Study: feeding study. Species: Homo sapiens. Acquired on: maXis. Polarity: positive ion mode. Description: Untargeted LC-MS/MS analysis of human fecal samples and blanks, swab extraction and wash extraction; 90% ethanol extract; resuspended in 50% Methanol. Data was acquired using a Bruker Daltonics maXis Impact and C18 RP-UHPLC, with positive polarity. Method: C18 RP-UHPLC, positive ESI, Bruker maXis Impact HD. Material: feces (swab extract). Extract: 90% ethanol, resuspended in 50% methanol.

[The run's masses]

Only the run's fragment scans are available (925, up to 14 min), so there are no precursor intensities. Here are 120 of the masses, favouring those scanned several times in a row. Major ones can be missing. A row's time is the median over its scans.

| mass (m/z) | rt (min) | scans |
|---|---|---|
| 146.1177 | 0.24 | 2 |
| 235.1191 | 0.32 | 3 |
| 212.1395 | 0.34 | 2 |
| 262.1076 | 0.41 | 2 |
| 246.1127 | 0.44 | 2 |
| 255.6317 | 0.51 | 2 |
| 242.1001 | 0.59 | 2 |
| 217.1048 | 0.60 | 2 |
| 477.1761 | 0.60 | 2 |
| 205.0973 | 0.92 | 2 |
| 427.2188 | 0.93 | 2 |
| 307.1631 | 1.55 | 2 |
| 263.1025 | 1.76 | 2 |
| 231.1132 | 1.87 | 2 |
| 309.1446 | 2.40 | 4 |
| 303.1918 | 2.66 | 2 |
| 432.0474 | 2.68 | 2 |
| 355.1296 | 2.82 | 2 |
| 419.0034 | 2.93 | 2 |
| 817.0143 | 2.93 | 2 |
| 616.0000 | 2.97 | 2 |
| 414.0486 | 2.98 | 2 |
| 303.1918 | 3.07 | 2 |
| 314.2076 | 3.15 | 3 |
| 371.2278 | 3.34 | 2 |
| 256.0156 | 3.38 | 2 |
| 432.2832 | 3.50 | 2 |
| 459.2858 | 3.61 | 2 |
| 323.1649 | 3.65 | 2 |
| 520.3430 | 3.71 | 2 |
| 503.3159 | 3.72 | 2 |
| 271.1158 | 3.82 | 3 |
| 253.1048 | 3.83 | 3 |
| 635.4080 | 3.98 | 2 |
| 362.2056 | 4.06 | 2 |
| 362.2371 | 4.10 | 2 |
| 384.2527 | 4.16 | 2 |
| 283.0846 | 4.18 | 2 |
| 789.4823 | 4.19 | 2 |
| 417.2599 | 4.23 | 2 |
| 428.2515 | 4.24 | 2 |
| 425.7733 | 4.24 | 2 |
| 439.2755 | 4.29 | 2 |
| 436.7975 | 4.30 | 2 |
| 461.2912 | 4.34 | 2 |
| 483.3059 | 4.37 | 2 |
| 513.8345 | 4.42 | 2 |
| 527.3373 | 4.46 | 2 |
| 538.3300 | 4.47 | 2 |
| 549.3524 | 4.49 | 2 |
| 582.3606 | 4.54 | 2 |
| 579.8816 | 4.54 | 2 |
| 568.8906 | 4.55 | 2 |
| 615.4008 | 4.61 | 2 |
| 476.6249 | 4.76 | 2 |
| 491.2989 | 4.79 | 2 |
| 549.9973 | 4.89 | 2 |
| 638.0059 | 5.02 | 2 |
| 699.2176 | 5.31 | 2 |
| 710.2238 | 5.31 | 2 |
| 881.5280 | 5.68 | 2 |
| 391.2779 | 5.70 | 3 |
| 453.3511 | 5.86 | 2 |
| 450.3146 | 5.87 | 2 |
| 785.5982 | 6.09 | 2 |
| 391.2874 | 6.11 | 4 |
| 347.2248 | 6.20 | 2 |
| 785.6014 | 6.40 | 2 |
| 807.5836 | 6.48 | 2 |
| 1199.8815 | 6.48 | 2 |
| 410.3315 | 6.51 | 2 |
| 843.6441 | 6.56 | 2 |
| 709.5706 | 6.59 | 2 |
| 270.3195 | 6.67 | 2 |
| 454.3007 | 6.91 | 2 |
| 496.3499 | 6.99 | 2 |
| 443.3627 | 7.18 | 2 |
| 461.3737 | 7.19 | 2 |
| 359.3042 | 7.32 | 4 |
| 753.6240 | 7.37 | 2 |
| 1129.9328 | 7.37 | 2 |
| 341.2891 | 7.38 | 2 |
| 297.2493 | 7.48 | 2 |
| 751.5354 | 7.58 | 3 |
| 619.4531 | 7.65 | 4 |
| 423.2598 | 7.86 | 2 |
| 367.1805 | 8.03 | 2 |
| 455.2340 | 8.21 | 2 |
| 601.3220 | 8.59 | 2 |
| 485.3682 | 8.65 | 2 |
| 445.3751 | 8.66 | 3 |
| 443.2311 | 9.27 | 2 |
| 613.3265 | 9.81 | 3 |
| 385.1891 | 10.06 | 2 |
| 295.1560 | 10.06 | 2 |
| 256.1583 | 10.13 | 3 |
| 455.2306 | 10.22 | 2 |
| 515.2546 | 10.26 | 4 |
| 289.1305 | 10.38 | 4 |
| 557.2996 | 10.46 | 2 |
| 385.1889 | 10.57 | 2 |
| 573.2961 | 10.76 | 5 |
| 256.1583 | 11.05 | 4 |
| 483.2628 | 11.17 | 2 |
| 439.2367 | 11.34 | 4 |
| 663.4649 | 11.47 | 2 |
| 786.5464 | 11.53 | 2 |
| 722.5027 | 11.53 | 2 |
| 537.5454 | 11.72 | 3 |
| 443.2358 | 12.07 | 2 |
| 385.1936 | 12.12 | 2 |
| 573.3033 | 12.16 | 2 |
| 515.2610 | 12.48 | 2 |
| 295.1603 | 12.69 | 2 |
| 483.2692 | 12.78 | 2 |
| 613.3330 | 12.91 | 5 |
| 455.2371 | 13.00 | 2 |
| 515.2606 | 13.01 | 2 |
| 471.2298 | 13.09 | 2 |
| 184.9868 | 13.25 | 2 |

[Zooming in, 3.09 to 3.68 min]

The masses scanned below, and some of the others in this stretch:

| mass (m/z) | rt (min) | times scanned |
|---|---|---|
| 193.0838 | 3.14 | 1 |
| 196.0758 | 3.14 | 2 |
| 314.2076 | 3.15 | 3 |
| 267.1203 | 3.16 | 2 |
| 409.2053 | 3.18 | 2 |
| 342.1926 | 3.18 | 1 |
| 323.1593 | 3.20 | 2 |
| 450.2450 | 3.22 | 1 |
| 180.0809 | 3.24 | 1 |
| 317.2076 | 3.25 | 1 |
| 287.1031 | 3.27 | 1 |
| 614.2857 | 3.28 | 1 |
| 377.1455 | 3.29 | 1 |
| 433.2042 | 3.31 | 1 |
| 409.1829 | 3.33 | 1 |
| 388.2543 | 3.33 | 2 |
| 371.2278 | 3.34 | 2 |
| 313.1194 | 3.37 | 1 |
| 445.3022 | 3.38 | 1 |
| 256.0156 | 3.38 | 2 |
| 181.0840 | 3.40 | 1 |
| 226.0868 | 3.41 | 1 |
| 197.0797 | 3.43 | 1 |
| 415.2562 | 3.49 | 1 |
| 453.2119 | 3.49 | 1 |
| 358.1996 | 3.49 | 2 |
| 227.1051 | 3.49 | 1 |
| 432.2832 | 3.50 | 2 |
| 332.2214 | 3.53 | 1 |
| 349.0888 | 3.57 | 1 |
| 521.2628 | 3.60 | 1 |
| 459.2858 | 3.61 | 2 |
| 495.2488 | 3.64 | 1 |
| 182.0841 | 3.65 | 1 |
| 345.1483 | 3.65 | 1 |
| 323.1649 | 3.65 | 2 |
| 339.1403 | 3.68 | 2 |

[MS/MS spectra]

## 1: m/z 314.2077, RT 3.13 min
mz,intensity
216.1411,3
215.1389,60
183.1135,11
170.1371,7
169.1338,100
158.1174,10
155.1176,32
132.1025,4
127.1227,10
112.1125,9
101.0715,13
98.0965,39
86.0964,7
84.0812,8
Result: Low-mass fragments fit 127.1227 C7H15N2+, 112.1125 C7H14N+, 101.0715 C4H9N2O+, 98.0965 C6H12N+, 86.0964 C5H12N+, 84.0812 C5H10N+. Ranked ion formulas (unconfirmed): C15H28N3O4+, score 0.27. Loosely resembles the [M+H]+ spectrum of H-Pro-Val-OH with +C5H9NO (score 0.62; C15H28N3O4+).

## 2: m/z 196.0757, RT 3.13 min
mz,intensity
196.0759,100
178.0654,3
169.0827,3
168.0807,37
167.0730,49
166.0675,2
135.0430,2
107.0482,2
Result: C13H10NO+; most likely C13H9NO as [M+H]+. No structure assigned.
Peak assignments:
  107.0482: C7H7O+ (loss of C6H3N)
  167.0730: C12H9N+•
  168.0807: C12H10N+ (loss of CO)
  178.0654: C13H8N+ (loss of H2O)
  196.0759: precursor

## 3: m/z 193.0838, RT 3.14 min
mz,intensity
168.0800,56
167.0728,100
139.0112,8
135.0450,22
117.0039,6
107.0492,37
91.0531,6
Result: Best ion formula, uncertain: C9H14NaO3+. Much of the strong signal is not assigned to this ion.

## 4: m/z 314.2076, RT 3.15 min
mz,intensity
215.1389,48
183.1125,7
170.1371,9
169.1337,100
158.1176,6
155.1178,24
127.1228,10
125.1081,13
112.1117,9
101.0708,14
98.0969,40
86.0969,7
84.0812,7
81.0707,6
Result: Low-mass fragments fit 127.1228 C7H15N2+, 125.1081 C7H13N2+, 112.1117 C7H14N+, 101.0708 C4H9N2O+, 98.0969 C6H12N+, 86.0969 C5H12N+, 84.0812 C5H10N+, 81.0707 C6H9+. Ranked ion formulas (unconfirmed): C15H28N3O4+, score 0.34. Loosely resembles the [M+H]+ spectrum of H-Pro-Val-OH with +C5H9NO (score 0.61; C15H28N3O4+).

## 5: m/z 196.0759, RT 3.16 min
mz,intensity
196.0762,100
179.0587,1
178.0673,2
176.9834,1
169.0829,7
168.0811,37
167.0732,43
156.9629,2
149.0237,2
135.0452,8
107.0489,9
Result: C13H10NO+; most likely C13H9NO as [M+H]+. No structure assigned.
Peak assignments:
  107.0489: C7H7O+ (loss of C6H3N)
  167.0732: C12H9N+•
  168.0811: C12H10N+ (loss of CO)
  196.0762: precursor

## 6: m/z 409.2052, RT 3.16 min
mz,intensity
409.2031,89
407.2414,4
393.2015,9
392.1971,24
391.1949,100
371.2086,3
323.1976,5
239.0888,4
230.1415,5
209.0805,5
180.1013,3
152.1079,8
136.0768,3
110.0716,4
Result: Losses from the precursor: H2O to 391.1949. Low-mass fragments fit 152.1079 C9H14NO+. Ranked ion formulas (unconfirmed): C20H27F2N4O3+, score 0.09.

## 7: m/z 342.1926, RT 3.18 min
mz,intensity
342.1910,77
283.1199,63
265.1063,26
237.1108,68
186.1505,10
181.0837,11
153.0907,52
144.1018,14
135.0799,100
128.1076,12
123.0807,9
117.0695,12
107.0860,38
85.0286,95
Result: Fragments are those of a acylcarnitine. Mass fits CAR 10:3;O2, C17H27NO6, as [M+H]+.
Peak assignments:
  85.0286: C4H5O2+
  107.0860: C8H11+
  117.0695: C9H9+
  123.0807: C8H11O+
  128.1076: C7H14NO+
  135.0799: C9H11O+
  144.1018: C7H14NO2+ (loss of C10H14O4)
  153.0907: C9H13O2+ (loss of C8H15NO4)
  186.1505: C10H20NO2+ (loss of C7H8O4)
  265.1063: C14H17O5+
  283.1199: C14H19O6+ (loss of C3H9N)

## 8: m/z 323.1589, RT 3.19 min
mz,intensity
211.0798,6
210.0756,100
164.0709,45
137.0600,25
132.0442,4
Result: Ranked ion formulas (unconfirmed): C16H23N2O5+, score 0.15.

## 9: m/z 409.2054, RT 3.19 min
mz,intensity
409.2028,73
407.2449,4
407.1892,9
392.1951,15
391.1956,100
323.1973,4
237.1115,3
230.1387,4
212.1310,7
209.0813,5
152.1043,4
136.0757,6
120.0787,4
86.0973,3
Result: Losses from the precursor: H2O to 391.1956. Ranked ion formulas (unconfirmed): C20H27F2N4O3+, score 0.11.

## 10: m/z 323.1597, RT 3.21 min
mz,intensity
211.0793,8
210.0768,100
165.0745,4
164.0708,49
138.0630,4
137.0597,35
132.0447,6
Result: Best ion formula, uncertain: C16H23N2O5+. A better scan would help confirm this.
Peak assignments:
  132.0447: C8H6NO+ (loss of C8H17NO4)
  137.0597: C8H9O2+ (loss of C8H14N2O3)
  164.0708: C9H10NO2+ (loss of C7H13NO3)
  210.0768: C10H12NO4+ (loss of C6H11NO)

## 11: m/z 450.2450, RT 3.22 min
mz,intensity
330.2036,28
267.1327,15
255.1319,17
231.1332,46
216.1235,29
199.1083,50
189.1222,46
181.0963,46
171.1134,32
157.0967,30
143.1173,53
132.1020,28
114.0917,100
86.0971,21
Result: Low-mass fragments fit 86.0971 C5H12N+.

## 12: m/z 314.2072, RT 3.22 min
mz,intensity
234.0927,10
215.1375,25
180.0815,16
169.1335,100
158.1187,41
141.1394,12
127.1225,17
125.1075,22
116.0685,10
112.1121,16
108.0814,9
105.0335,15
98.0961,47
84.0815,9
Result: Best ion formula, uncertain: C15H28N3O4+. The call may need more than this one scan.
Structure candidates for C15H27N3O4 [M+H]+, most likely first:
  Val-Val-Pro, CC(C)C(N)C(=O)NC(C(=O)N1CCCC1C(=O)O)C(C)C 15%
  other 85%
Peak assignments:
  84.0815: C5H10N+
  98.0961: C6H12N+
  105.0335: C7H5O+
  108.0814: C7H10N+
  112.1121: C7H14N+
  125.1075: C7H13N2+ (loss of C8H15NO4)
  127.1225: C7H15N2+ (loss of C8H13NO4)
  141.1394: C8H17N2+ (loss of C7H11NO4)
  158.1187: C8H16NO2+ (loss of C7H12N2O2)
  169.1335: C9H17N2O+ (loss of C6H11NO3)

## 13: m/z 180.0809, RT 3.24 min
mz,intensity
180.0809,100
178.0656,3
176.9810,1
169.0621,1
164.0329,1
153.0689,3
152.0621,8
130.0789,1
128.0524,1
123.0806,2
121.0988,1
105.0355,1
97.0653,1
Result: The ion is C13H10N+.

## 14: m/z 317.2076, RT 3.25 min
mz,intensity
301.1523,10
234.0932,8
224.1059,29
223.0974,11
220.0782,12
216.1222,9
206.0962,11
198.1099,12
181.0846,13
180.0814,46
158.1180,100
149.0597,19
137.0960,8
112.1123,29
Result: C15H29N2O5+; most likely C15H28N2O5 as [M+H]+. No structure assigned.
Peak assignments:
  112.1123: C7H14N+
  137.0960: C9H13O+ (loss of C6H16N2O4)
  149.0597: C9H9O2+
  158.1180: C8H16NO2+ (loss of C7H13NO3)
  216.1222: C10H18NO4+ (loss of C5H11NO)
  224.1059: C12H16O4+•

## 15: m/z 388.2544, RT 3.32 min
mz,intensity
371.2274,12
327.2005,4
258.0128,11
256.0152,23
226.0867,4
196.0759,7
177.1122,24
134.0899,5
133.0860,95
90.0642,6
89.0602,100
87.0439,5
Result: Likely Octaethylene glycol, OCCOCCOCCOCCOCCOCCOCCOCCO (C16H34O9, [M+NH4]+). Class: Organooxygen compounds.
Structure candidates for C16H34O9 [M+NH4]+, most likely first:
  Octaethylene glycol, OCCOCCOCCOCCOCCOCCOCCOCCO 86%
  other 14%
Peak assignments:
  87.0439: C4H7O2+
  89.0602: C4H9O2+ from *CCOCCO
  133.0860: C6H13O3+ from *CCOCCOCCO
  177.1122: C8H17O4+ from *CCOCCOCCOCCO
  327.2005: C14H31O8+ from *OCCOCCOCCOCCOCCOCCOCCO
  371.2274: C16H35O9+ (loss of NH3)

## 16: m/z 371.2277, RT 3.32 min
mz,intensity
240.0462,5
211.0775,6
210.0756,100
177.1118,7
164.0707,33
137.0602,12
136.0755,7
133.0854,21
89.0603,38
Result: Appears at about the same time as scan 15, and together they fit one molecule, C16H34O9, as [M+NH4]+ there and [M+H]+ here. So this ion is probably C16H35O9+.

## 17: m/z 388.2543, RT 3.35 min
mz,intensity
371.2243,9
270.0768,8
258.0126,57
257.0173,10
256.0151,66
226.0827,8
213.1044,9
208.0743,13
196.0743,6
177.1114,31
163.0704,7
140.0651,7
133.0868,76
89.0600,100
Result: Likely Octaethylene glycol, OCCOCCOCCOCCOCCOCCOCCOCCO (C16H34O9, [M+NH4]+).
Structure candidates for C16H34O9 [M+NH4]+, most likely first:
  Octaethylene glycol, OCCOCCOCCOCCOCCOCCOCCOCCO 81%
  other 19%
Peak assignments:
  89.0600: C4H9O2+ from *CCOCCO
  133.0868: C6H13O3+ from *CCOCCOCCO
  177.1114: C8H17O4+ from *CCOCCOCCOCCO

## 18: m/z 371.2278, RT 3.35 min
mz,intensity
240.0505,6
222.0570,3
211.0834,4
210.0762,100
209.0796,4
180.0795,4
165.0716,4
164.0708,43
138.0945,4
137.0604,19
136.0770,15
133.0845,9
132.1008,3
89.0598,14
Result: Comes out with scan 15, and the two masses fit one molecule, C16H34O9, as [M+NH4]+ there and [M+H]+ here. That would make the ion C16H35O9+.

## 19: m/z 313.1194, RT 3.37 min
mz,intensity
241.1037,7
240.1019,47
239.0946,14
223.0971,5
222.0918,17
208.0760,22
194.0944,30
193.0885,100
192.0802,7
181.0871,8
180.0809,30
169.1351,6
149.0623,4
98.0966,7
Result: C17H17N2O4+; most likely C17H16N2O4 as [M+H]+. No structure assigned.
Structure candidates for C17H16N2O4 [M+H]+, most likely first:
  O=C(O)C1Cc2c([nH]c3ccccc23)C(c2ccc(CO)o2)N1 (in silico) 17%
  NC(=O)C1C2C3COC(O3)C(=O)C2C2c3ccccc3C=CN12 4%
  other 79%
Peak assignments:
  180.0809: C13H10N+ (loss of C4H7NO4)
  192.0802: C14H10N+ (loss of C3H7NO4)
  193.0885: C14H11N+•
  208.0760: C14H10NO+ (loss of C3H7NO3)
  222.0918: C15H12NO+ (loss of C2H5NO3)
  239.0946: C15H13NO2+•
  240.1019: C15H14NO2+ (loss of C2H3NO2)

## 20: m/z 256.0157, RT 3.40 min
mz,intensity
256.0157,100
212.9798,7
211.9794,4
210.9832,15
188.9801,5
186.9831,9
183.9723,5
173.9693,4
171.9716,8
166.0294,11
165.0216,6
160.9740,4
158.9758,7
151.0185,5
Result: Level 2: lamotrigine | C9H7Cl2N5 | [M+H]+ | Nc1nnc(-c2cccc(Cl)c2Cl)c(N)n1 No standard was run, so an isomer is possible.
Peak assignments:
  165.0216: C8H6ClN2+ (loss of CH2ClN3)
  166.0294: C8H7ClN2+•
  171.9716: C7H4Cl2N+ (loss of C2H4N4)
  186.9831: C7H5Cl2N2+ (loss of C2H3N3)
  211.9794: C8H4Cl2N3+ (loss of CH4N2)
  256.0157: precursor

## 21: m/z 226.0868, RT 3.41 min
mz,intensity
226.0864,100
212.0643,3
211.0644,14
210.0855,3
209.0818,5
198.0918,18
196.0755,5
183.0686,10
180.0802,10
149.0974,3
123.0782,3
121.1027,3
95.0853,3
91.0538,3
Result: C14H12NO2+; most likely C14H11NO2 as [M+H]+. No structure assigned.
Structure candidates for C14H11NO2 [M+H]+, most likely first:
  Cn1c2ccccc2c(=O)c2c(O)cccc21 32%
  10-hydroxy-5-methylphenanthridin-6-one, Cn1c(=O)c2cccc(O)c2c2ccccc21 7%
  2-(8-hydroxy-9H-carbazol-1-yl)acetaldehyde, O=CCc1cccc2c1[nH]c1c(O)cccc12 4%
  other 57%
Peak assignments:
  91.0538: C7H7+ (loss of C7H5NO2)
  180.0802: C13H10N+ (loss of CH2O2)
  183.0686: C12H9NO+•
  196.0755: C13H10NO+ (loss of CH2O)
  198.0918: C13H12NO+ (loss of CO)
  211.0644: C13H9NO2+•
  226.0864: precursor

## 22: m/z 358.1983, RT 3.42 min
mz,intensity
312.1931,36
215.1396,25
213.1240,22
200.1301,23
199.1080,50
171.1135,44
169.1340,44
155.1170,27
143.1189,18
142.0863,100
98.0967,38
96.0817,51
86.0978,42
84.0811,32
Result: C16H28N3O6+; most likely C16H27N3O6 as [M+H]+. No structure assigned.
Peak assignments:
  84.0811: C5H10N+
  86.0978: C5H12N+
  96.0817: C6H10N+
  98.0967: C6H12N+
  142.0863: C7H12NO2+
  143.1189: C7H15N2O+
  169.1340: C9H17N2O+ (loss of C7H11NO5)
  171.1135: C8H15N2O2+ (loss of C8H13NO4)
  199.1080: C9H15N2O3+ (loss of C7H13NO3)
  200.1301: C10H18NO3+ (loss of C6H10N2O3)
  213.1240: C10H17N2O3+ (loss of C6H11NO3)
  215.1396: C10H19N2O3+ (loss of C6H9NO3)
  312.1931: C15H26N3O4+ (loss of CH2O2)

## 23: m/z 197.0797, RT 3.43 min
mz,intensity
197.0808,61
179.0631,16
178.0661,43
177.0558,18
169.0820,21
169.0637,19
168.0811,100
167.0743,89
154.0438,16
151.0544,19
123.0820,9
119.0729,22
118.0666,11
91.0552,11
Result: Low-mass fragments fit 118.0666 C8H8N+.

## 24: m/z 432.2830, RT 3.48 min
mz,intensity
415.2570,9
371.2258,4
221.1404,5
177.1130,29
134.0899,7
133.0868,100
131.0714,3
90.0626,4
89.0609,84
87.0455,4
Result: Likely Nonaethylene glycol, OCCOCCOCCOCCOCCOCCOCCOCCOCCO (C18H38O10, [M+NH4]+). Class: Organooxygen compounds.
Structure candidates for C18H38O10 [M+NH4]+, most likely first:
  Nonaethylene glycol, OCCOCCOCCOCCOCCOCCOCCOCCOCCO 88%
  other 12%
Peak assignments:
  89.0609: C4H9O2+ from *CCOCCO
  133.0868: C6H13O3+ from *CCOCCOCCO
  177.1130: C8H17O4+ from *CCOCCOCCOCCO
  221.1404: C10H21O5+ from *CCOCCOCCOCCOCCO
  415.2570: C18H39O10+ (loss of NH3)

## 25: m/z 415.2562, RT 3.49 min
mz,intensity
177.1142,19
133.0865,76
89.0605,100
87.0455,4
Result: Comes out with scan 24, and together they fit one molecule, C18H38O10, as [M+NH4]+ there and [M+H]+ here. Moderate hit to Nonaethylene glycol, OCCOCCOCCOCCOCCOCCOCCOCCOCCO; C18H38O10 as [M+H]+. The formula is firmer than the structure.
Peak assignments:
  87.0455: C4H7O2+
  89.0605: C4H9O2+
  133.0865: C6H13O3+

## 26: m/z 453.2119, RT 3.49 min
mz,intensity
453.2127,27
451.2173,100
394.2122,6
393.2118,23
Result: Comes out with scan 24, and together they fit one molecule, C18H38O10, as [M+NH4]+ there and [M+K]+ here. So this ion is probably C18H38KO10+.

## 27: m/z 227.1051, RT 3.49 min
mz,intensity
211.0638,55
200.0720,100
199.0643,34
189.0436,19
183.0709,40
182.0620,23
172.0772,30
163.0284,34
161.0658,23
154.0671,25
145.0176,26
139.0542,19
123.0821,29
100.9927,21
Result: Likely calcium adduct ion: CaC7H20N2O2Na+.

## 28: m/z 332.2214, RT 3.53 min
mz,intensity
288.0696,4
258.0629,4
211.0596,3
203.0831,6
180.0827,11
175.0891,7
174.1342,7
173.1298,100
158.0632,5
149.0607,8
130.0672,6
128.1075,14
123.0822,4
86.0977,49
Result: Best ion formula, uncertain: C15H30N3O5+.
Structure candidates for C15H29N3O5 [M+H]+, most likely first:
  Ser-Leu-Leu, CC(C)CC(NC(=O)C(CC(C)C)NC(=O)C(N)CO)C(=O)O 15%
  Ser-Ile-Ile, CCC(C)C(NC(=O)C(NC(=O)C(N)CO)C(C)CC)C(=O)O 4%
  Thr-Val-Leu, CC(C)CC(NC(=O)C(NC(=O)C(N)C(C)O)C(C)C)C(=O)O 4%
  Ser-Ile-Leu, CCC(C)C(NC(=O)C(N)CO)C(=O)NC(CC(C)C)C(=O)O 4%
  Ser-Leu-Ile, CCC(C)C(NC(=O)C(CC(C)C)NC(=O)C(N)CO)C(=O)O 3%
  other 70%
Peak assignments:
  86.0977: C5H12N+
  128.1075: C7H14NO+
  149.0607: C9H9O2+
  173.1298: C8H17N2O2+ (loss of C7H13NO3)

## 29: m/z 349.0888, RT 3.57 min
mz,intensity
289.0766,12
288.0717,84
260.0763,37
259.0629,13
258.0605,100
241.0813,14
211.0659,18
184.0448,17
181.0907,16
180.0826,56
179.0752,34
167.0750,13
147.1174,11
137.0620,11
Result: Low-mass fragments fit 147.1174 C11H15+.

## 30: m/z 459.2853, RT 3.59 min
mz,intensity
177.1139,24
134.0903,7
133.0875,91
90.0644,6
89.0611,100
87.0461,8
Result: Best structure, with high confidence: decaethylene glycol, OCCOCCOCCOCCOCCOCCOCCOCCOCCOCCO (C20H42O11, [M+H]+).
Structure candidates for C20H42O11 [M+H]+, most likely first:
  decaethylene glycol, OCCOCCOCCOCCOCCOCCOCCOCCOCCOCCO 90%
  other 10%
Peak assignments:
  89.0611: C4H9O2+ from *CCOCCO
  133.0875: C6H13O3+ from *CCOCCOCCO
  177.1139: C8H17O4+ from *CCOCCOCCOCCO

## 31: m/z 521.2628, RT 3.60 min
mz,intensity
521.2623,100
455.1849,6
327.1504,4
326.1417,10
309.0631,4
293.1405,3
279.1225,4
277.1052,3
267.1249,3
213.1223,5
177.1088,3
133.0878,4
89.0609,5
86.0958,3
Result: Low-mass fragments fit 89.0609 C4H9O2+, 86.0958 C5H12N+.

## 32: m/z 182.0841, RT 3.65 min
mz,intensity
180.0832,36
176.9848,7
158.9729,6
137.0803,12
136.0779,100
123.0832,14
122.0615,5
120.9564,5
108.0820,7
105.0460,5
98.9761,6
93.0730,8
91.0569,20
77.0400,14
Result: Losses from the precursor: CH2O2 to 136.0779. Low-mass fragments fit 108.0820 C7H10N+.

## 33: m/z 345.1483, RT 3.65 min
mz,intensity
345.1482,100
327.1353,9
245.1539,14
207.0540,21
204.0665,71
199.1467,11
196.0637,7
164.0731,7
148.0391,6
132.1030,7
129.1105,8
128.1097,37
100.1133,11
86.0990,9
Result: Low-mass fragments fit 132.1030 C6H14NO2+, 100.1133 C6H14N+.

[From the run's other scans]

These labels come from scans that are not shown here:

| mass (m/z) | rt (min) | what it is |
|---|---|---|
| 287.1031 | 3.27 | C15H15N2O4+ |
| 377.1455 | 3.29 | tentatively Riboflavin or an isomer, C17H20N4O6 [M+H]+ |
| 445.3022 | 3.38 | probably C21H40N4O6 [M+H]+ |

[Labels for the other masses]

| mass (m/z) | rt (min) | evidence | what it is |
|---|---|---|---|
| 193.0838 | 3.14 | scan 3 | tentatively C9H14NaO3+ (the spectrum may be mixed) |
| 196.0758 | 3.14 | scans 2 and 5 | probably C13H9NO [M+H]+ |
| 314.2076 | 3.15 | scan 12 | tentatively C15H28N3O4+ |
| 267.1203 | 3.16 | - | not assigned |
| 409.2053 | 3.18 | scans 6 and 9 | not assigned |
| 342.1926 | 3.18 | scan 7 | CAR 10:3;O2, C17H27NO6 [M+H]+ |
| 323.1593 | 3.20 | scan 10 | tentatively C16H23N2O5+ |
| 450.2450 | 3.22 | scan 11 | not assigned |
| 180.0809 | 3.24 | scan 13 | probably C13H10N+ |
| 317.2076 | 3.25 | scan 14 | probably C15H28N2O5 [M+H]+ |
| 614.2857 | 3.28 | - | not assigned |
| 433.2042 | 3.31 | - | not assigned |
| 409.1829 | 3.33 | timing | probably [M+K]+ of the molecule that gives 388.2543 (likely Octaethylene glycol), usually a lab contaminant |
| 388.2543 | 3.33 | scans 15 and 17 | likely Octaethylene glycol, C16H34O9 [M+NH4]+, usually a lab contaminant |
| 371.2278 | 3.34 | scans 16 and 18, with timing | probably [M+H]+ of the molecule that gives 388.2543 (likely Octaethylene glycol), usually a lab contaminant |
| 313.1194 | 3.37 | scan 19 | probably C17H16N2O4 [M+H]+ |
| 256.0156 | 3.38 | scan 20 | putatively lamotrigine, C9H7Cl2N5 [M+H]+ |
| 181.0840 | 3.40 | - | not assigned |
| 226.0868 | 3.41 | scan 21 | probably C14H11NO2 [M+H]+ |
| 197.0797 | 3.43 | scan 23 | not assigned |
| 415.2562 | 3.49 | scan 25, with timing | probably [M+H]+ of the molecule that gives 432.2832 (likely Nonaethylene glycol), usually a lab contaminant |
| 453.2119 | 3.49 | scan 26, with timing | probably [M+K]+ of the molecule that gives 432.2832 (likely Nonaethylene glycol), usually a lab contaminant |
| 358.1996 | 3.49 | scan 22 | probably C16H27N3O6 [M+H]+ |
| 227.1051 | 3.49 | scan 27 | probably a calcium adduct ion |
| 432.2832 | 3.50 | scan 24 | likely Nonaethylene glycol, C18H38O10 [M+NH4]+, usually a lab contaminant |
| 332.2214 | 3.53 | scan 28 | tentatively C15H30N3O5+ |
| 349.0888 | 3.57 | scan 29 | not assigned |
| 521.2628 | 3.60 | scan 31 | not assigned |
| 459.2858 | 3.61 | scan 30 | decaethylene glycol, C20H42O11 [M+H]+, usually a lab contaminant |
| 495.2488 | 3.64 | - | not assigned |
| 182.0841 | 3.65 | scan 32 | not assigned |
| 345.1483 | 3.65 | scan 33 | not assigned |
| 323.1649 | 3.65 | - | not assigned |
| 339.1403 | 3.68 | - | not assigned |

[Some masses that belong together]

- At 3.33 min, 3 masses probably come from one molecule, likely Octaethylene glycol (C16H34O9), usually a lab contaminant: 388.2543 [M+NH4]+, 371.2278 [M+H]+ and 409.1829 [M+K]+.
- At 3.50 min, 3 masses probably come from one molecule, likely Nonaethylene glycol (C18H38O10), usually a lab contaminant: 432.2832 [M+NH4]+, 415.2562 [M+H]+ and 453.2119 [M+K]+.